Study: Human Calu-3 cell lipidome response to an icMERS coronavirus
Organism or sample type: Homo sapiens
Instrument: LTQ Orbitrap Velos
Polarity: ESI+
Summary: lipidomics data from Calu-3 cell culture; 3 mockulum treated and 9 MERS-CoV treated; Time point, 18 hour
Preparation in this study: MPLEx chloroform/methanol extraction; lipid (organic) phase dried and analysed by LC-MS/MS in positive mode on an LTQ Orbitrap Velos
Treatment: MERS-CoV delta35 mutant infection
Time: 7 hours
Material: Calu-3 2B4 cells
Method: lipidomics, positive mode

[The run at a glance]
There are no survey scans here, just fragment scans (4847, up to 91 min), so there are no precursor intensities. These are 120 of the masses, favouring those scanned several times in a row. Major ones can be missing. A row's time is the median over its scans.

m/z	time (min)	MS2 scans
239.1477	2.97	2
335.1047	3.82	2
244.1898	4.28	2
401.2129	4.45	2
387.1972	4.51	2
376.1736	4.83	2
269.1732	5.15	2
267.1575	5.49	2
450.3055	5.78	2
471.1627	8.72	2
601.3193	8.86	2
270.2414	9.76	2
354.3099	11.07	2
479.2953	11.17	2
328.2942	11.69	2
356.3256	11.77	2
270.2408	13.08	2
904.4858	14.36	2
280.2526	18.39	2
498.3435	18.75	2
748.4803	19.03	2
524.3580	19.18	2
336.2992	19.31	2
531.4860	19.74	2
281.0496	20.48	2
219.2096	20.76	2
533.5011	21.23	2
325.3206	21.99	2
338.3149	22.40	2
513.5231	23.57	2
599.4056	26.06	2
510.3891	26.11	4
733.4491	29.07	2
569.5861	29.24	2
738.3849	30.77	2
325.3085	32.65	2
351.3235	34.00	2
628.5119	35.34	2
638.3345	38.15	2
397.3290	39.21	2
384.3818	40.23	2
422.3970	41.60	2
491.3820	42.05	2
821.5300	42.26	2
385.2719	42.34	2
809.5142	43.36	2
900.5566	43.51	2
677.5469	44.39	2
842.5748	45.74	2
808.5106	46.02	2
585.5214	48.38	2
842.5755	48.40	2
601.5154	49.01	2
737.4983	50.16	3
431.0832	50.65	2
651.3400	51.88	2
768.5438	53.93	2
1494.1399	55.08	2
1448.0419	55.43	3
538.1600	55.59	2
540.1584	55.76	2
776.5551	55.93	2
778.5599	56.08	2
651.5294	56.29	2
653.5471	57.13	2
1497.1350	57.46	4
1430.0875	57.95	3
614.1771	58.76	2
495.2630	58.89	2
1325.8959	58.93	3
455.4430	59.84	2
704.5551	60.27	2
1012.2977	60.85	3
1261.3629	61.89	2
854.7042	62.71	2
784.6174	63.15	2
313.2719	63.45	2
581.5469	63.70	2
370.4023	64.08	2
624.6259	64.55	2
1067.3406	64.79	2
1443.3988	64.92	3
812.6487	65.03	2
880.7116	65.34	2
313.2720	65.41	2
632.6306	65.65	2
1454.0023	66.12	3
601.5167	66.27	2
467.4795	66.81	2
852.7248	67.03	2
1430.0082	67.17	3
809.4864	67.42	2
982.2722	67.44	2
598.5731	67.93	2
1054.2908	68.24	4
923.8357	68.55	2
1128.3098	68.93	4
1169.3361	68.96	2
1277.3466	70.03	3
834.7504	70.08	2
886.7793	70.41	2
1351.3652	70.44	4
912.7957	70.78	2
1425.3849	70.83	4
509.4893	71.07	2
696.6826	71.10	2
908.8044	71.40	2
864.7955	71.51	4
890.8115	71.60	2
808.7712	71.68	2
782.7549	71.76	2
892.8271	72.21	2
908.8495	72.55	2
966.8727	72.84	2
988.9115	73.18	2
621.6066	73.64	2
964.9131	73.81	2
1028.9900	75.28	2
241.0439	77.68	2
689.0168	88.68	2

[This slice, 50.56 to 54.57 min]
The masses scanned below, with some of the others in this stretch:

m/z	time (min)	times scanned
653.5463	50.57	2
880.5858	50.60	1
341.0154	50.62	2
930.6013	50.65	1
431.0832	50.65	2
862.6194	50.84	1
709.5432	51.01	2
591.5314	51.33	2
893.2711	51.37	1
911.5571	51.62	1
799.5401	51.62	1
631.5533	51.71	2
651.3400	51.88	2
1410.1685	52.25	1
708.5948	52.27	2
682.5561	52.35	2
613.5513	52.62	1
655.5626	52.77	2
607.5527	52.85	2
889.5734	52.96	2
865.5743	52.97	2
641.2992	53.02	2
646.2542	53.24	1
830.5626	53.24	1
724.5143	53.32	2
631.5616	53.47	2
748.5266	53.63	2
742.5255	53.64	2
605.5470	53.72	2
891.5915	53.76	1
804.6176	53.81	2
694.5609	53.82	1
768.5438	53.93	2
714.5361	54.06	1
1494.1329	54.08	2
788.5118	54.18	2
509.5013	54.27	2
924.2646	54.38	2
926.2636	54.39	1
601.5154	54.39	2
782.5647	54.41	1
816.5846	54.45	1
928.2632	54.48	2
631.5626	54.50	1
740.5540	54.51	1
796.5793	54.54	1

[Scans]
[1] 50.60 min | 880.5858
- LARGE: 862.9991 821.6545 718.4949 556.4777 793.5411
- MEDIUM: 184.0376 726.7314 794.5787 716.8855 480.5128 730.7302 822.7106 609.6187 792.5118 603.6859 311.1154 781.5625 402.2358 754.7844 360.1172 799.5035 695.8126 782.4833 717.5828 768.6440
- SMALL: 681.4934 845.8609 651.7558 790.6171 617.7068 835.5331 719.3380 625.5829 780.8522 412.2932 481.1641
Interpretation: Ion formula probably C45H87NO13P+.

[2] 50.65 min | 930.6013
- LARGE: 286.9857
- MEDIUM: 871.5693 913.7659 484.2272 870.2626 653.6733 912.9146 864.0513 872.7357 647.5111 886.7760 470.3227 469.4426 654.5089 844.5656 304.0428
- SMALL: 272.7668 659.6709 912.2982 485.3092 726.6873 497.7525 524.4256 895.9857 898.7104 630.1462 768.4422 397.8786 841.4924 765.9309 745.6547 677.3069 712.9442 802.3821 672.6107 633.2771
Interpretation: Ion formula probably C49H89NO13P+.

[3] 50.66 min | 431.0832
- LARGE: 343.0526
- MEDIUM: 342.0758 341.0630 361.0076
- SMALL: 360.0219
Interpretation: Tentative formulas, best first: C21H16N2NaO7+, score 0.15. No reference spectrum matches.

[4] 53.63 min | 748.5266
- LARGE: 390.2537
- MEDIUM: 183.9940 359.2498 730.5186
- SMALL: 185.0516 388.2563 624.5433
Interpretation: Ion formula probably C43H75NO7P+. A better scan would help confirm this.
Annotated peaks:
730.5186 C43H73NO6P+ (loss of H2O)

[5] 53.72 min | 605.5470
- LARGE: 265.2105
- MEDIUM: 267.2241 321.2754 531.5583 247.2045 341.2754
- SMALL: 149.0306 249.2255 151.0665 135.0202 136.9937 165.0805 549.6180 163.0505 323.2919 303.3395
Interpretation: Ion formula probably C39H73O4+.

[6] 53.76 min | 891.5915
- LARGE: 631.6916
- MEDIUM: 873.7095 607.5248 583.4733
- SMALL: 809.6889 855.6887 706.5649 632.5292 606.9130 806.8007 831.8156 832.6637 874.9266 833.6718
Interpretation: Ion formula probably C47H88O13P+. Another ion of the same compound would help confirm this. Much of the strong signal is not assigned to this ion.

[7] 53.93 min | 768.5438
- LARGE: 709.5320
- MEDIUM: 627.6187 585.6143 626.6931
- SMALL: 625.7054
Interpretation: Ion formula probably C41H80NNaO8P+. A better scan would help confirm this.

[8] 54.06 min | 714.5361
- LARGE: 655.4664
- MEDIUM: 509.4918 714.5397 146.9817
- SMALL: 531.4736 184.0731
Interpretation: Probably PC O-30:0, C38H78NO7P, as [M+Na]+.
Annotated peaks:
146.9817 C2H5NaO4P+
509.4918 C33H65O3+
531.4736 C33H64NaO3+
655.4664 C35H69NaO7P+ (loss of C3H9N)
714.5397 C38H78NNaO7P+ (precursor)

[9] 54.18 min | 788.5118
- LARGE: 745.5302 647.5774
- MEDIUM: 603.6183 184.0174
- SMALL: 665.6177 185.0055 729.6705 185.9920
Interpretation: Ion formula probably C43H76NNaO8P+. A better scan would help confirm this. Much of the strong signal is not assigned to this ion.

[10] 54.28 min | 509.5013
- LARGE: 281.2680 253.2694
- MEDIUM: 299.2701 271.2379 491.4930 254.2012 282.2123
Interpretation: The ion is C32H65N2O2+. A better scan would help confirm this. Much of the strong signal is not assigned to this ion.

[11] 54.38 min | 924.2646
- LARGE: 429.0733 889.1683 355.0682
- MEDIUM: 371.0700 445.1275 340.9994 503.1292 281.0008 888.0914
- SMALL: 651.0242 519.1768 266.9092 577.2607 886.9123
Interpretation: Likely siloxane background ion. A better scan would help confirm this.

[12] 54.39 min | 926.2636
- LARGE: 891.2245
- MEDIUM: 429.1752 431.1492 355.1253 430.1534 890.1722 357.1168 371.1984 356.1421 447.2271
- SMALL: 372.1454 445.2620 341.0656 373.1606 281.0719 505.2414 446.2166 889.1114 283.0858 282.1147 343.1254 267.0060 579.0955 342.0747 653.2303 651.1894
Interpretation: Likely siloxane background ion. A better scan would help confirm this.

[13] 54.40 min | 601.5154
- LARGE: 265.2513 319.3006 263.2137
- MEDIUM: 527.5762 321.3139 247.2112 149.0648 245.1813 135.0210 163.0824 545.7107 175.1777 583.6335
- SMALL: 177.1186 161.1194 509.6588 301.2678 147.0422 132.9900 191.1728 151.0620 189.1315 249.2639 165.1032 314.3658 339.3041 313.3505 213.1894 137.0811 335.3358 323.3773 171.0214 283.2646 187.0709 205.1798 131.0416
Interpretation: Ion formula probably C39H69O4+.

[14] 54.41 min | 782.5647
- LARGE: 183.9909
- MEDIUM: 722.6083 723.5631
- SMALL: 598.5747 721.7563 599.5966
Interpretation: Ion formula probably C44H81NO8P+. Likely class: Glycerophospholipids. A better scan would help confirm this.
Annotated peaks:
183.9909 C7H5O4P+•
598.5747 C37H76NO4+

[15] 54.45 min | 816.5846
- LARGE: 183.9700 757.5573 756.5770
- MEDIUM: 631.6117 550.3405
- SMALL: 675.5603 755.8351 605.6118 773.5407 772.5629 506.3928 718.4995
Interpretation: The ion is C46H84NNaO7P+. Another ion of the same compound would help confirm this.

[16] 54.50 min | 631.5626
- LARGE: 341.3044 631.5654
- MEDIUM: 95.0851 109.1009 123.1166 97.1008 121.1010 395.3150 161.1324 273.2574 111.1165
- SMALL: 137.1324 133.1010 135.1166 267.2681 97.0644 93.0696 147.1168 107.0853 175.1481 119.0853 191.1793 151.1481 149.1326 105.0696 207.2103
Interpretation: Ion C41H75O4+, likely [M+H-H2O]+ of C41H76O5; structure open. Likely class: Glycerolipids.
Annotated peaks:
93.0696 C7H9+
95.0851 C7H11+
97.0644 C6H9O+
97.1008 C7H13+
107.0853 C8H11+
109.1009 C8H13+
111.1165 C8H15+
119.0853 C9H11+
121.1010 C9H13+
123.1166 C9H15+
133.1010 C10H13+
135.1166 C10H15+
137.1324 C10H17+
147.1168 C11H15+
161.1324 C12H17+
175.1481 C13H19+
191.1793 C14H23+
267.2681 C18H35O+
273.2574 C20H33+
341.3044 C21H41O3+
395.3150 C24H43O4+
631.5654 C41H75O4+ (precursor)

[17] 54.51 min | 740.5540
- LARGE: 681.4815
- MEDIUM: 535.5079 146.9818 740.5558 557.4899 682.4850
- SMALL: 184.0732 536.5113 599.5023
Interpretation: Tentatively the lipid PC O-32:1 (C40H80NO7P, [M+Na]+).
Annotated peaks:
146.9818 C2H5NaO4P+
535.5079 C35H67O3+
681.4815 C37H71NaO7P+ (loss of C3H9N)
740.5558 C40H80NNaO7P+ (precursor)

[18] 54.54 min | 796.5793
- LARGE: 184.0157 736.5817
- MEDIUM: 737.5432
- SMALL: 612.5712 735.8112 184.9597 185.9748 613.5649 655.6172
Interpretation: Ion formula probably C45H83NO8P+.
Annotated peaks:
184.0157 C7H7NO3P+
612.5712 C41H74NO2+

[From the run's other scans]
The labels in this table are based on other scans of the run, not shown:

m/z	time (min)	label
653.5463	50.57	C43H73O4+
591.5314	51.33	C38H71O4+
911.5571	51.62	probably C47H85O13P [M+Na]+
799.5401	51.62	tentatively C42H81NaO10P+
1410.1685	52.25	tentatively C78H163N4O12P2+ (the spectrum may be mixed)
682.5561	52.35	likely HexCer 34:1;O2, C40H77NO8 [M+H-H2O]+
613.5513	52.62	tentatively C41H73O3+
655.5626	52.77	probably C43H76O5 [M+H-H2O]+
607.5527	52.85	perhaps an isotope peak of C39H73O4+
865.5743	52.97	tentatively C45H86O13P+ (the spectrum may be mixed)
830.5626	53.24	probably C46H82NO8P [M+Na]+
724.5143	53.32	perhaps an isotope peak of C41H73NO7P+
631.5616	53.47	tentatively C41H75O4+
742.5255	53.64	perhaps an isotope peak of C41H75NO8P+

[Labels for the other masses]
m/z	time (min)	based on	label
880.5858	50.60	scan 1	tentatively C45H87NO13P+
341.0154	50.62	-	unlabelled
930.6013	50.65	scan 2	tentatively C49H89NO13P+
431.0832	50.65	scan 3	unlabelled
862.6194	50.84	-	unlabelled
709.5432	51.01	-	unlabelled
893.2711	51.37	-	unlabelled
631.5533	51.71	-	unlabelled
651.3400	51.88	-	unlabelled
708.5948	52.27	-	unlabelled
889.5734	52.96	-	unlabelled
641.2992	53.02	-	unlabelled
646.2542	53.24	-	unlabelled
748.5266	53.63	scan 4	tentatively C43H75NO7P+
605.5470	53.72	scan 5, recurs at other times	tentatively C39H73O4+ (perhaps background, or a peak's tail)
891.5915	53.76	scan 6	tentatively C47H88O13P+ (the spectrum may be mixed)
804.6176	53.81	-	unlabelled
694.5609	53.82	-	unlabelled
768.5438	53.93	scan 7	tentatively C41H80NNaO8P+
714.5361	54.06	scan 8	likely PC O-30:0, C38H78NO7P [M+Na]+
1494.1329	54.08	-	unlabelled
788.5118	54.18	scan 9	tentatively C43H76NNaO8P+ (the spectrum may be mixed)
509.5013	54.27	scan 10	probably C32H65N2O2+ (the spectrum may be mixed)
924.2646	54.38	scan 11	probably a siloxane background ion
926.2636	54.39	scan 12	probably a siloxane background ion
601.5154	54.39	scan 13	tentatively C39H69O4+
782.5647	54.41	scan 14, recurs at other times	tentatively C44H81NO8P+ (perhaps background, or a peak's tail)
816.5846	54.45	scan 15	probably C46H84NNaO7P+
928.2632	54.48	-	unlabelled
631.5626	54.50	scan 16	probably C41H76O5 [M+H-H2O]+
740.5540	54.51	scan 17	tentatively PC O-32:1, C40H80NO7P [M+Na]+
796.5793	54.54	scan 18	tentatively C45H83NO8P+